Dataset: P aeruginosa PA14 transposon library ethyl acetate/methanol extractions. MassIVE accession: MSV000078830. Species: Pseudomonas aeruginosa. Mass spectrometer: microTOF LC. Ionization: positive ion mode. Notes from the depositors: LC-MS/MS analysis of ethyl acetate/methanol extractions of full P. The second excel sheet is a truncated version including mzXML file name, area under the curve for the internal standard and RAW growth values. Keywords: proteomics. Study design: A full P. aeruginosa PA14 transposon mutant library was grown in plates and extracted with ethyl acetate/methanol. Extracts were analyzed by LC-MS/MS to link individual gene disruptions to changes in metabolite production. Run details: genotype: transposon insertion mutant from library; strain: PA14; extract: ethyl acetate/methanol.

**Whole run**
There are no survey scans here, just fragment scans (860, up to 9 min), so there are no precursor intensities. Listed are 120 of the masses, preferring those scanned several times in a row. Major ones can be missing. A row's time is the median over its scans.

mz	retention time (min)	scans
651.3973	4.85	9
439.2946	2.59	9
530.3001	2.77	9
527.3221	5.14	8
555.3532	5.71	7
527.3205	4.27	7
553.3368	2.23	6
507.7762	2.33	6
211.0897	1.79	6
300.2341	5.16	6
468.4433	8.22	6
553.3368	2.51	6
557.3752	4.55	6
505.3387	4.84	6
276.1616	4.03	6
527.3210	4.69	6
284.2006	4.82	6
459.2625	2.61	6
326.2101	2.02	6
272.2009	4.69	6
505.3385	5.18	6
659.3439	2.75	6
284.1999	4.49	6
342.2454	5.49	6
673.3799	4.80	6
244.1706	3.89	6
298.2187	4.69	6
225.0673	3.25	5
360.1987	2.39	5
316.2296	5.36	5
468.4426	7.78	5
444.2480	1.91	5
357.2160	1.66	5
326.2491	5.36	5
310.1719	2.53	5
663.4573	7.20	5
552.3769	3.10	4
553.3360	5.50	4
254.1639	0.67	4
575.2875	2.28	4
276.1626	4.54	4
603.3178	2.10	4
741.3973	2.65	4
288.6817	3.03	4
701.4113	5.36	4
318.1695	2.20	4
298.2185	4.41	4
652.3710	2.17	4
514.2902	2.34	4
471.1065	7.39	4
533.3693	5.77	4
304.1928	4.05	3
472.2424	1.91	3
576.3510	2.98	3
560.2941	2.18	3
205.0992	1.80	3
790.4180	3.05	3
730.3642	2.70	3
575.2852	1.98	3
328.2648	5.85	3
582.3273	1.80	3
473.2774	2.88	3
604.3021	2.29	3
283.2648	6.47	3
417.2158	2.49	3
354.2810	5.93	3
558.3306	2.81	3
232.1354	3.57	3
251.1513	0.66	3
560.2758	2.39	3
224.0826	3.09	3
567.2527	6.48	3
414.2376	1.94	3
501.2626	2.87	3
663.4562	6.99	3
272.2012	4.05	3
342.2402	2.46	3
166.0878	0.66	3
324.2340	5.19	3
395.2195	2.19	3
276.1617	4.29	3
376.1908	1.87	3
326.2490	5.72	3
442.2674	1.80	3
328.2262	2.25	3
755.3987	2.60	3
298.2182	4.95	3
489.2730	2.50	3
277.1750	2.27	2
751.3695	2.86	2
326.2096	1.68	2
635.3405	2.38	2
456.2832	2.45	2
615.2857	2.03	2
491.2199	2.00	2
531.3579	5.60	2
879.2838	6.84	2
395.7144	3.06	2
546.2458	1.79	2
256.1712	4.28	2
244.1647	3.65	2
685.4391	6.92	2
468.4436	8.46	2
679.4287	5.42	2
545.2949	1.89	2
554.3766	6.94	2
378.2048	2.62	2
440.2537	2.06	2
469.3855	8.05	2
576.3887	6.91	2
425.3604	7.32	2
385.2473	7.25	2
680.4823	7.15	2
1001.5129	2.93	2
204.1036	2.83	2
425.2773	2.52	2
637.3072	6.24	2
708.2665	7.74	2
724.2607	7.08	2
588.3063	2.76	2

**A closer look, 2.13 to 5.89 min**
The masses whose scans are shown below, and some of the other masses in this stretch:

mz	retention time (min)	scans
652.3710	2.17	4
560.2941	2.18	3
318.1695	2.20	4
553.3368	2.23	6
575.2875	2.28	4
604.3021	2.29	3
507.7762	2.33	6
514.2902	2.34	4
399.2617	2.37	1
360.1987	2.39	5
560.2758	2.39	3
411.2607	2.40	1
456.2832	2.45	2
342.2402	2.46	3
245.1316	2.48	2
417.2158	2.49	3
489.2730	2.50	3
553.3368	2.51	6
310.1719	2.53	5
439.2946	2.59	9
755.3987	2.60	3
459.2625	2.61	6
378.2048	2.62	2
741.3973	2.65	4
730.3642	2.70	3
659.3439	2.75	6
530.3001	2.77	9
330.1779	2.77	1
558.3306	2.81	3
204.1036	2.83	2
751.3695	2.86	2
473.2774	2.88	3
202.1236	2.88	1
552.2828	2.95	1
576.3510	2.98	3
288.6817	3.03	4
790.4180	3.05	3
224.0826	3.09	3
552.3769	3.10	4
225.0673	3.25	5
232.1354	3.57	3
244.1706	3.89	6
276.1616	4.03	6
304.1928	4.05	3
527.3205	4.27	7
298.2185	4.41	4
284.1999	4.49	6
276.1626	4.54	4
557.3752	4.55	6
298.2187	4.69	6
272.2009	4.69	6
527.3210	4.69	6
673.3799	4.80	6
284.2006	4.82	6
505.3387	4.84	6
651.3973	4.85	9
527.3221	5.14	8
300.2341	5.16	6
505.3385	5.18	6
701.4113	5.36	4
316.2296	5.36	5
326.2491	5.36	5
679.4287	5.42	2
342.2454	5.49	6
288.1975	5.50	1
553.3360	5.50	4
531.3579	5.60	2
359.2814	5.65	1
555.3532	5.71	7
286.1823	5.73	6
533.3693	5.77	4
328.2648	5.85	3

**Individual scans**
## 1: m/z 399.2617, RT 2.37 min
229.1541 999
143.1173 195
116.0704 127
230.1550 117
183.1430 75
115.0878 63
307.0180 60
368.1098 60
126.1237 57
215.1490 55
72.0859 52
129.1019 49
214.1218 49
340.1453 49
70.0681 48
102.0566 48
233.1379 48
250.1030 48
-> Assigned product ions: 229.1541 C11H21N2O3+, 143.1173 C7H15N2O+, 116.0704 C5H10NO2+. Best ion formula, uncertain: C19H35N4O5+. Confidence 0.81.
Ranked candidates for C19H34N4O5 [M+H]+:
  0.15 CCC(C)C(NC(=O)C1CCCN1C(=O)C(NC(=O)C(C)N)C(C)C)C(=O)O
  0.85 something else

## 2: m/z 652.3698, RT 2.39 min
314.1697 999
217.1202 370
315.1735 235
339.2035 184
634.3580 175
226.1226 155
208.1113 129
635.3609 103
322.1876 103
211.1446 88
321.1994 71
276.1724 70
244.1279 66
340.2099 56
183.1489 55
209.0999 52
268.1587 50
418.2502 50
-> Mass differences fit H2O to 634.3580. Assigned product ions: 634.3580 C30H48N7O8+, 226.1226 C15H16NO+, 208.1113 C15H14N+. C30H50N7O9+; most likely C30H49N7O9 as [M+H]+. No structure assigned. Confidence 0.86.
Ranked candidates for C30H49N7O9 [M+H]+:
  0.13 CC(C)CC(NC(=O)C1CCCN1C(=O)C(N)CCC(N)=O)C(=O)N1CCCC1C(=O)N1CCCC1C(=O)NC(C(=O)O)C(C)O (in silico)
  0.87 something else

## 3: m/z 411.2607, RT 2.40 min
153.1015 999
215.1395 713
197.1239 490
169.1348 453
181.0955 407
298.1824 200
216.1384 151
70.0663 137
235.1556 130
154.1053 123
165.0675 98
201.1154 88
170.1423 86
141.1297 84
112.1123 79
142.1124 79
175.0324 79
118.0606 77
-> C20H35N4O5+; most likely C20H34N4O5 as [M+H]+. No structure assigned. Confidence 0.81.

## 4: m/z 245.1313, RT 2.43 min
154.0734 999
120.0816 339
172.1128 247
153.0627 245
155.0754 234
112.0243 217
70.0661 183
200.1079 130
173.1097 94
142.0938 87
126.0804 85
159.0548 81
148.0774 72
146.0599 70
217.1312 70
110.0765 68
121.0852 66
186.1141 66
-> Mass differences fit CH3NO to 200.1079. Best ion formula, uncertain: C14H17N2O2+. A better scan would help confirm this. Confidence 0.81.
Ranked candidates:
  0.24 cyclo(L-Phe-D-Pro), O=C1NC(Cc2ccccc2)C(=O)N2CCCC12 as [M+H]+
  0.09 Prolylyphenylalanine, O=C(O)C(Cc1ccccc1)NC(=O)C1CCCN1 as [M+H-H2O]+
  0.67 something else

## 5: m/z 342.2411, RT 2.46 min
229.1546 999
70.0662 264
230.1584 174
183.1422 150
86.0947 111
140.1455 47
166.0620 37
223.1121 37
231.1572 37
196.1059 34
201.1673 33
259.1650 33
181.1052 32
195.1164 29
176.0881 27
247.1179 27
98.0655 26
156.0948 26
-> Assigned ions: 229.1546 C11H21N2O3+, 86.0947 C5H12N+, 70.0662 C4H8N+. [M+H]+ of C17H31N3O4; a weak lead is diprotin A, CCC(C)C(N)C(=O)N1CCCC1C(=O)NC(C(=O)O)C(C)CC or something close to it. Confidence 0.58.
Ranked candidates for C17H31N3O4 [M+H]+:
  0.32 diprotin A, CCC(C)C(N)C(=O)N1CCCC1C(=O)NC(C(=O)O)C(C)CC
  0.06 Ile-Pro-Leu, CCC(C)C(N)C(=O)N1CCCC1C(=O)NC(CC(C)C)C(=O)O
  0.62 something else

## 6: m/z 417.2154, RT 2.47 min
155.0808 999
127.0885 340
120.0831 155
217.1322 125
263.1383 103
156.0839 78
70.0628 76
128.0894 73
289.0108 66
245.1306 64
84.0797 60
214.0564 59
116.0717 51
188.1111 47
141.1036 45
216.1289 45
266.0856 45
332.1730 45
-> C21H29N4O5+; most likely C21H28N4O5 as [M+H]+. No structure assigned. A better scan would help confirm this. Confidence 0.86.
Ranked candidates for C21H28N4O5 [M+H]+:
  0.12 NCC(=O)N1CCCC1C(=O)NC(Cc1ccccc1)C(=O)N1CCCC1C(=O)O (in silico)
  0.88 something else

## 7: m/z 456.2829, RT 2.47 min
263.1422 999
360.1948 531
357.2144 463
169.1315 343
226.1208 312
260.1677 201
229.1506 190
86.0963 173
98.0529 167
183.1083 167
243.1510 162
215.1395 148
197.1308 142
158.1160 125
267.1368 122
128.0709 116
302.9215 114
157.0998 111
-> C21H38N5O6+; most likely C21H37N5O6 as [M+H]+. No structure assigned. A better scan would help confirm this. Confidence 0.93.
Ranked candidates for C21H37N5O6 [M+H]+:
  0.14 CC(C)CC(NC(=O)C(CCC(N)=O)NC(=O)C1CCCN1C(=O)C(N)C(C)C)C(=O)O (in silico)
  0.04 CCC(C)C(NC(=O)C(CCC(N)=O)NC(=O)C1CCCN1C(=O)C(N)C(C)C)C(=O)O (in silico)
  0.82 something else

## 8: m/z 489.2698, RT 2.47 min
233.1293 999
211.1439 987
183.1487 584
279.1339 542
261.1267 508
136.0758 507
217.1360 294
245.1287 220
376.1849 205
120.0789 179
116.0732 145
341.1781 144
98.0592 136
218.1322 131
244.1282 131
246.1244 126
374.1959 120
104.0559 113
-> Best ion formula, uncertain: C25H37N4O6+. A better scan would help confirm this. Confidence 0.58.
Ranked candidates for C25H36N4O6 [M+H]+:
  0.18 CC(C)CC(N)C(=O)N1CCCC1C(=O)NC(Cc1ccc(O)cc1)C(=O)N1CCCC1C(=O)O
  0.03 CCC(C)C(N)C(=O)N1CCCC1C(=O)NC(Cc1ccc(O)cc1)C(=O)N1CCCC1C(=O)O (in silico)
  0.79 something else

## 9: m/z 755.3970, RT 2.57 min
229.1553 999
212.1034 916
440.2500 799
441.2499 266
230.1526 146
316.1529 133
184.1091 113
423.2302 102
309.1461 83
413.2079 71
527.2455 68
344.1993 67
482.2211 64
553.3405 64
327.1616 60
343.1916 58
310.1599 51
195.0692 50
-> Fragments: 229.1553 C11H21N2O3+, 212.1034 C9H14N3O3+, 184.1091 C8H14N3O2+. C33H55N8O12+; most likely C33H54N8O12 as [M+H]+. No structure assigned. Confidence 0.87.

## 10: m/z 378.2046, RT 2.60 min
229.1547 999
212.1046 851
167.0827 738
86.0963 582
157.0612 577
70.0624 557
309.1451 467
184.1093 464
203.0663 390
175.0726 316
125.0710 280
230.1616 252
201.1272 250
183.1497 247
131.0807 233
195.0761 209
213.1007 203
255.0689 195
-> Likely magnesium adduct ion: MgC18H30N2O5+. Confidence 0.60.

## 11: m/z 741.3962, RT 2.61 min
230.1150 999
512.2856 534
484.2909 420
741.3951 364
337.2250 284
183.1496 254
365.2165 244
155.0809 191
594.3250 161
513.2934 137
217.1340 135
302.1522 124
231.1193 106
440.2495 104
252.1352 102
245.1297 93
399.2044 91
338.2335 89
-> Peaks explained: 217.1340 C13H17N2O+, 183.1496 C10H19N2O+, 155.0809 C7H11N2O2+. [M+H]+ of C36H52N8O9; a weak lead is CCC(C)C(NC(=O)C1CCCN1C(=O)CNC(=O)C1CCCN1C(=O)C(N)Cc1ccccc1)C(=O)N1CCCC1C(=O)NC(CC(N)=O)C(=O)O or something close to it. Confidence 0.53.

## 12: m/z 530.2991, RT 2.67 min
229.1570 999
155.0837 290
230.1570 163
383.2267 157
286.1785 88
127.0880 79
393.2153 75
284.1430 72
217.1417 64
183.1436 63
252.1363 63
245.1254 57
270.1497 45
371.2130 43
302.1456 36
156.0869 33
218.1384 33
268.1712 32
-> Assigned product ions: 371.2130 C25H27N2O+, 284.1430 C21H18N+, 270.1497 C17H20NO2+, 245.1254 C9H17N4O4+, 155.0837 C12H11+, 127.0880 C6H11N2O+. [M+H]+ of C27H39N5O6; a weak lead is CCC(C)C(NC(=O)C1CCCN1C(=O)CNC(=O)C1CCCN1C(=O)C(N)Cc1ccccc1)C(=O)O or something close to it. Confidence 0.52.
Ranked candidates for C27H39N5O6 [M+H]+:
  0.36 CCC(C)C(NC(=O)C1CCCN1C(=O)CNC(=O)C1CCCN1C(=O)C(N)Cc1ccccc1)C(=O)O
  0.08 CC(C)CC(NC(=O)C1CCCN1C(=O)CNC(=O)C1CCCN1C(=O)C(N)Cc1ccccc1)C(=O)O (in silico)
  0.04 CCC(C)C(NC(=O)C1CCCN1C(=O)C(Cc1ccccc1)NC(=O)C1CCCN1C(=O)CN)C(=O)O
  0.52 something else

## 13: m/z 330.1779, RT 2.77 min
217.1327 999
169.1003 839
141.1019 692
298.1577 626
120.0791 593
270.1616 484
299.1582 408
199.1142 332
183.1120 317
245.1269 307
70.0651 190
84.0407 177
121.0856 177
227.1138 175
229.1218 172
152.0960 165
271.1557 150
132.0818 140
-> Best ion formula, uncertain: C12H28NO9+. This spectrum alone may not be enough to confirm it. Much of the strong signal is not assigned to this ion.

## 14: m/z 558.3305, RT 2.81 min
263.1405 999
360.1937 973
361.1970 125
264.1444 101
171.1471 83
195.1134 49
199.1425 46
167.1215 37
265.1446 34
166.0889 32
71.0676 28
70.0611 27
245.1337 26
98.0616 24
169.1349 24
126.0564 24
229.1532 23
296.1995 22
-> Fragment formulas: 360.1937 C19H26N3O4+, 195.1134 C10H15N2O2+. [M+H]+ of C29H43N5O6; probably CC(C)C(N)C(=O)NC(C(=O)N1CCCC1C(=O)N1CCCC1C(=O)NC(Cc1ccccc1)C(=O)O)C(C)C or a near isomer. Confidence 0.77. Likely class: Polypeptides.

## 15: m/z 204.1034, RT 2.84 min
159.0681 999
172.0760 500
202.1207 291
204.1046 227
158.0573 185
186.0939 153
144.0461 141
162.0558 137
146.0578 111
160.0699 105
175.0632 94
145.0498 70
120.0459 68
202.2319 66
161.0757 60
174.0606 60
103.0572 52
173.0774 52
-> Likely calcium adduct ion: CaC9H19NNa+. Confidence 0.77.

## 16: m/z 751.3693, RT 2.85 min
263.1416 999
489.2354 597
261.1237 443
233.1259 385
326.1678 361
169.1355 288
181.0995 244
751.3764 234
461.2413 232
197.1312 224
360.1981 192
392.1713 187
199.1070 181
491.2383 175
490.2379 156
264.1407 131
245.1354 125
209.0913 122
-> Assigned product ions: 261.1237 C14H17N2O3+, 197.1312 C15H17+, 181.0995 C14H13+, 169.1355 C9H17N2O+. [M+H]+ of C38H50N6O10; probably CC(C)C(NC(=O)C1CCCN1C(=O)C(N)Cc1ccc(O)cc1)C(=O)NC(CCC(=O)O)C(=O)N1CCCC1C(=O)NC(Cc1ccccc1)C(=O)O or a near isomer. Confidence 0.71.

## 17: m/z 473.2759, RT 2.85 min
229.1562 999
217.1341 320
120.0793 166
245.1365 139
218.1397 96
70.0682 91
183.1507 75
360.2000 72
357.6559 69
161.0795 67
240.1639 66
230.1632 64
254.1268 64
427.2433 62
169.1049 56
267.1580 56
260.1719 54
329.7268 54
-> C25H37N4O5+; most likely C25H36N4O5 as [M+H]+. No structure assigned. A better scan would help confirm this. Confidence 0.87.
Ranked candidates for C25H36N4O5 [M+H]+:
  0.15 CCC(C)C(NC(=O)C1CCCN1C(=O)C(Cc1ccccc1)NC(=O)C1CCCN1)C(=O)O (in silico)
  0.03 CC(C)CC(NC(=O)C1CCCN1C(=O)C(Cc1ccccc1)NC(=O)C1CCCN1)C(=O)O (in silico)
  0.82 something else

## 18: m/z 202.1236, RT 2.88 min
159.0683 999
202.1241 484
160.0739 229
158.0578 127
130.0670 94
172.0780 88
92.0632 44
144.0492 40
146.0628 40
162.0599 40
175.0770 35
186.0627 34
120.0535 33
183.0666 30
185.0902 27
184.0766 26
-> [M+H]+ of C13H15NO, probably 2-butyl-1H-quinolin-4-one, CCCCc1cc(=O)c2ccccc2[nH]1. Confidence 0.74.
Ranked candidates for C13H15NO [M+H]+:
  0.74 2-butyl-1H-quinolin-4-one, CCCCc1cc(=O)c2ccccc2[nH]1
  0.03 2-(2-methylpropyl)-1H-quinolin-4-one, CC(C)Cc1cc(=O)c2ccccc2[nH]1
  0.23 something else

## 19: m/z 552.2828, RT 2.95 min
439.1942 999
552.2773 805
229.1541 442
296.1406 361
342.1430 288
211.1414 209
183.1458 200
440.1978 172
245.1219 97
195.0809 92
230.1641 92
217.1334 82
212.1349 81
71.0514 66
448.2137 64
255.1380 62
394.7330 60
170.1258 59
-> C27H39N5NaO6+; most likely C27H39N5O6 as [M+Na]+. No structure assigned. Another ion of the same compound would help confirm this. Confidence 0.78.

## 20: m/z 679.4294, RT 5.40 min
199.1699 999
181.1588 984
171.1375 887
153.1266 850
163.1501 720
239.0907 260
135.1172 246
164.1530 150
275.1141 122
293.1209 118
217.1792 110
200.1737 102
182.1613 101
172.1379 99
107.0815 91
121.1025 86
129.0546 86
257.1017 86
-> Fragments: 199.1699 C12H23O2+, 181.1588 C12H21O+, 171.1375 C10H19O2+. [M+H]+ of C34H62O13; a weak lead is CCCCCCCCCC(CC(=O)OC(CCCCCCC)CC(=O)O)OC1OC(C)C(O)C(O)C1OC1OC(C)C(O)C(O)C1O or something close to it. Confidence 0.52. Likely class: Fatty Acyls.
Ranked candidates for C34H62O13 [M+H]+:
  0.18 CCCCCCCCCC(CC(=O)OC(CCCCCCC)CC(=O)O)OC1OC(C)C(O)C(O)C1OC1OC(C)C(O)C(O)C1O
  0.14 CCCCCCCCCC(CC(=O)O)OC(=O)CC(CCCCCCC)OC1OC(C)C(O)C(O)C1OC1OC(C)C(O)C(O)C1O
  0.68 something else

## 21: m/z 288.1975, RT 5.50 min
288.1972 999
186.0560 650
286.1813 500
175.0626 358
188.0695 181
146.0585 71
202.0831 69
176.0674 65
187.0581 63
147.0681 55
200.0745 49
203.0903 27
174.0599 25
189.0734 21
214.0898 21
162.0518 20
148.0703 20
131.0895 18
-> Best ion formula, uncertain: C18H26NO2+. A better scan would help confirm this.

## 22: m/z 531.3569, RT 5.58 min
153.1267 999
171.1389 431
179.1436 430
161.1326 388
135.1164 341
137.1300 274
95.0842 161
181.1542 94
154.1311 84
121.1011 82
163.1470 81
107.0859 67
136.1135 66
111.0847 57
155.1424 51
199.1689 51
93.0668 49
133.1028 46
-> Assigned ions: 171.1389 C10H19O2+, 153.1267 C10H17O+. C28H51O9+; most likely C28H50O9 as [M+H]+. No structure assigned. Confidence 0.92. Likely class: Fatty Acyls.

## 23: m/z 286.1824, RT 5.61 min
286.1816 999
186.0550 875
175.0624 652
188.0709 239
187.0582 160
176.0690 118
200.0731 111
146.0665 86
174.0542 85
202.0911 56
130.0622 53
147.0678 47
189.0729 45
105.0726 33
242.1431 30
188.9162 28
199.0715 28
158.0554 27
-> Likely calcium adduct ion: CaC15H29NNa+. Confidence 0.79.

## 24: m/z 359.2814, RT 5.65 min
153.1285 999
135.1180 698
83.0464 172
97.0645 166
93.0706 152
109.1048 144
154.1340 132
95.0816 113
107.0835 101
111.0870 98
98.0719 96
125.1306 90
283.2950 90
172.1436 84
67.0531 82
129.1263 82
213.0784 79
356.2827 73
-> Best ion formula, uncertain: C20H39O5+. A better scan would help confirm this. Confidence 0.71.

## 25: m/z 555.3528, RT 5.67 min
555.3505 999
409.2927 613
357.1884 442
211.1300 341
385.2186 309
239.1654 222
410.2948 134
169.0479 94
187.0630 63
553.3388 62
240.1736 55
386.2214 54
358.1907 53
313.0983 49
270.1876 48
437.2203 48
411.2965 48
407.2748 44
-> Mass differences fit C6H10O4 to 409.2927. Fragments: 407.2748 C22H40NaO5+, 239.1654 C14H23O3+, 211.1300 C10H20NaO3+. [M+Na]+ of C28H52O9; a weak lead is CCCCCCCCCC(CC(=O)O)OC(=O)CC(CCCCCCC)OC1OC(C)C(O)C(O)C1O or something close to it. Confidence 0.51. Likely class: Fatty Acyls.
Ranked candidates for C28H52O9 [M+Na]+:
  0.41 CCCCCCCCCC(CC(=O)O)OC(=O)CC(CCCCCCC)OC1OC(C)C(O)C(O)C1O
  0.14 CCCCCCCCCC(CC(=O)OC(CCCCCCC)CC(=O)O)OC1OC(C)C(O)C(O)C1O
  0.45 something else

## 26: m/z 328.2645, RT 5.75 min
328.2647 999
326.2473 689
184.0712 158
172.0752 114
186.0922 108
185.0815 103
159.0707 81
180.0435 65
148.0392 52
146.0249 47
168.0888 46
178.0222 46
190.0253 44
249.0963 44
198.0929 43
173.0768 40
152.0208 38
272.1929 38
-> Fragment formulas: 186.0922 C12H12NO+, 172.0752 C11H10NO+. The ion is C22H34NO+.

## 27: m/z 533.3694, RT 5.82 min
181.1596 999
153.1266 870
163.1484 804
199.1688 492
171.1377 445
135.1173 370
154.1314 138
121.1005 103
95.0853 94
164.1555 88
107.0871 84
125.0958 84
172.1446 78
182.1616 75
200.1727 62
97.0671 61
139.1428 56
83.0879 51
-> Elutes with scan 25, and together they fit one molecule, C28H52O9, as [M+Na]+ there and [M+H]+ here. From this scan alone: Assigned product ions: 181.1596 C12H21O+, 163.1484 C12H19+, 153.1266 C10H17O+. [M+H]+ of C28H52O9; a weak lead is CCCCCCCCCC(CC(=O)OC(CCCCCCC)CC(=O)O)OC1OC(C)C(O)C(O)C1O or something close to it. Confidence 0.52.
Ranked candidates for C28H52O9 [M+H]+:
  0.26 CCCCCCCCCC(CC(=O)OC(CCCCCCC)CC(=O)O)OC1OC(C)C(O)C(O)C1O
  0.18 CCCCCCCCCC(CC(=O)O)OC(=O)CC(CCCCCCC)OC1OC(C)C(O)C(O)C1O
  0.56 something else

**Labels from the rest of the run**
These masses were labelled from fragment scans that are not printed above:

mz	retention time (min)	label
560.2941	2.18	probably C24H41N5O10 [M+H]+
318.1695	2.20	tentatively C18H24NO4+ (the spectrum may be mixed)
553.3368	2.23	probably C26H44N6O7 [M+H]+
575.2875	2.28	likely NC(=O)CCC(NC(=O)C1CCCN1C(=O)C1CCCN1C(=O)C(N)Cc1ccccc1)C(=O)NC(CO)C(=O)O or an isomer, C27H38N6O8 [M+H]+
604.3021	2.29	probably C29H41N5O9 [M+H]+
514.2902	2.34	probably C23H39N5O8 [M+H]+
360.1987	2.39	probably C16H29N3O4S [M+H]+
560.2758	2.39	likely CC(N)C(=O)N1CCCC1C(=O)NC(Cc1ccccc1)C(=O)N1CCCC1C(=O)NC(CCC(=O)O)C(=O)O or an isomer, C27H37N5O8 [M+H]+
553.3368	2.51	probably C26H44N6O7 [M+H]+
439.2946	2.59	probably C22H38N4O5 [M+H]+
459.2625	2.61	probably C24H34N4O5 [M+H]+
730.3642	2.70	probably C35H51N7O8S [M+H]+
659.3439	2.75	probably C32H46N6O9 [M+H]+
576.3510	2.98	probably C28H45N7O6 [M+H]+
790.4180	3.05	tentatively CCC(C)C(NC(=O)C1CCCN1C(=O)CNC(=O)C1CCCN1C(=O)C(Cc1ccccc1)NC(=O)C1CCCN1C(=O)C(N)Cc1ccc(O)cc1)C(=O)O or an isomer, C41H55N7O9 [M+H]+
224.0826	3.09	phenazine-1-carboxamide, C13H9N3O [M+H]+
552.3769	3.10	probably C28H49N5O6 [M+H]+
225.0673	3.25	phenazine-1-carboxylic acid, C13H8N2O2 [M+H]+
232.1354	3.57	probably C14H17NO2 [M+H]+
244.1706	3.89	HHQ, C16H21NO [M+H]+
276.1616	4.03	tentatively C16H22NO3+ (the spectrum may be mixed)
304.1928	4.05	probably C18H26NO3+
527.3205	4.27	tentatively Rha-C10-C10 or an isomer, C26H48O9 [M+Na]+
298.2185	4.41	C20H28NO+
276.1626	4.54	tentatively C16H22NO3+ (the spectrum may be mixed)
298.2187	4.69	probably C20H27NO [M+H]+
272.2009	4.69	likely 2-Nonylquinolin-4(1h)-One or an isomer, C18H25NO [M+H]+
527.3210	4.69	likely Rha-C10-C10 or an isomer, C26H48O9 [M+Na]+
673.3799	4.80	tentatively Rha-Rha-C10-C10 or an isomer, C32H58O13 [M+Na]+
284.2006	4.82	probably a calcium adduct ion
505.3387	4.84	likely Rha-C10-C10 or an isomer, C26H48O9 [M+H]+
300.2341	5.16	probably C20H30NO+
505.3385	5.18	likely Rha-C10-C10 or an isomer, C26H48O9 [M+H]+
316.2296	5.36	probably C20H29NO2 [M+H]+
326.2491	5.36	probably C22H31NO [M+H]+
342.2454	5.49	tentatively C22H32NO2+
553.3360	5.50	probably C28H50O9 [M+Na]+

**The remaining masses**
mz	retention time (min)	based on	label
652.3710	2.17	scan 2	probably C30H49N7O9 [M+H]+
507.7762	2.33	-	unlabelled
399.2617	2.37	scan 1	tentatively C19H35N4O5+
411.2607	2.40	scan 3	probably C20H34N4O5 [M+H]+
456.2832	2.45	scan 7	probably C21H37N5O6 [M+H]+
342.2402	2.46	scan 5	tentatively diprotin A or an isomer, C17H31N3O4 [M+H]+
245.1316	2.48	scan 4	tentatively C14H17N2O2+
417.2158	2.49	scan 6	probably C21H28N4O5 [M+H]+
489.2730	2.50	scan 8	tentatively C25H37N4O6+
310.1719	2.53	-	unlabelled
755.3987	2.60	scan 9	probably C33H54N8O12 [M+H]+
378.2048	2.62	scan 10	probably a magnesium adduct ion
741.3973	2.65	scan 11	tentatively CCC(C)C(NC(=O)C1CCCN1C(=O)CNC(=O)C1CCCN1C(=O)C(N)Cc1ccccc1)C(=O)N1CCCC1C(=O)NC(CC(N)=O)C(=O)O or an isomer, C36H52N8O9 [M+H]+
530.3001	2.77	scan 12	tentatively CCC(C)C(NC(=O)C1CCCN1C(=O)CNC(=O)C1CCCN1C(=O)C(N)Cc1ccccc1)C(=O)O or an isomer, C27H39N5O6 [M+H]+
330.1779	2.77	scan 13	tentatively C12H28NO9+ (the spectrum may be mixed)
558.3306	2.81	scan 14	likely CC(C)C(N)C(=O)NC(C(=O)N1CCCC1C(=O)N1CCCC1C(=O)NC(Cc1ccccc1)C(=O)O)C(C)C or an isomer, C29H43N5O6 [M+H]+
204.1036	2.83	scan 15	probably a calcium adduct ion
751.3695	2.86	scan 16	likely CC(C)C(NC(=O)C1CCCN1C(=O)C(N)Cc1ccc(O)cc1)C(=O)NC(CCC(=O)O)C(=O)N1CCCC1C(=O)NC(Cc1ccccc1)C(=O)O or an isomer, C38H50N6O10 [M+H]+
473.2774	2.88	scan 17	probably C25H36N4O5 [M+H]+
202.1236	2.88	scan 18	likely 2-butyl-1H-quinolin-4-one, C13H15NO [M+H]+
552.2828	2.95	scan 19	probably C27H39N5O6 [M+Na]+
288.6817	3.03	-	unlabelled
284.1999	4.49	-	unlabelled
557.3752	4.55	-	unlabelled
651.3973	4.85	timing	probably [M+H]+ of the molecule that gives 673.3799 (tentatively Rha-Rha-C10-C10 or an isomer)
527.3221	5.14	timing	probably [M+Na]+ of the molecule that gives 505.3385 (likely Rha-C10-C10 or an isomer)
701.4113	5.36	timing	probably [M+Na]+ of the molecule that gives 679.4287 (C34H62O13)
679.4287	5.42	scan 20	tentatively CCCCCCCCCC(CC(=O)OC(CCCCCCC)CC(=O)O)OC1OC(C)C(O)C(O)C1OC1OC(C)C(O)C(O)C1O or an isomer, C34H62O13 [M+H]+
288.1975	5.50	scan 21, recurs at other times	tentatively C18H26NO2+ (perhaps background, or a peak's tail)
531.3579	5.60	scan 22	probably C28H50O9 [M+H]+
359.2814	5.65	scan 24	tentatively C20H39O5+
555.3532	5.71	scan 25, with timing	tentatively CCCCCCCCCC(CC(=O)O)OC(=O)CC(CCCCCCC)OC1OC(C)C(O)C(O)C1O or an isomer, C28H52O9 [M+Na]+, though it may just be [M+Na]+ of the molecule that gives 533.3693 (C28H52O9)
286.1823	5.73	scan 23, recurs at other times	probably a calcium adduct ion (perhaps background, or a peak's tail)
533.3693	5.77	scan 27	tentatively CCCCCCCCCC(CC(=O)OC(CCCCCCC)CC(=O)O)OC1OC(C)C(O)C(O)C1O or an isomer, C28H52O9 [M+H]+
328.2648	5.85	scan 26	probably C22H34NO+

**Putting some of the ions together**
- At 4.80 min, 2 masses probably come from one molecule, tentatively Rha-Rha-C10-C10 or an isomer (C32H58O13): 673.3799 [M+Na]+ and 651.3973 [M+H]+.
- At 5.18 min, 2 masses probably come from one molecule, likely Rha-C10-C10 or an isomer (C26H48O9): 505.3385 [M+H]+ and 527.3221 [M+Na]+.
- At 5.42 min, 2 masses probably come from one molecule, tentatively CCCCCCCCCC(CC(=O)OC(CCCCCCC)CC(=O)O)OC1OC(C)C(O)C(O)C1OC1OC(C)C(O)C(O)C1O or an isomer (C34H62O13): 679.4287 [M+H]+ and 701.4113 [M+Na]+.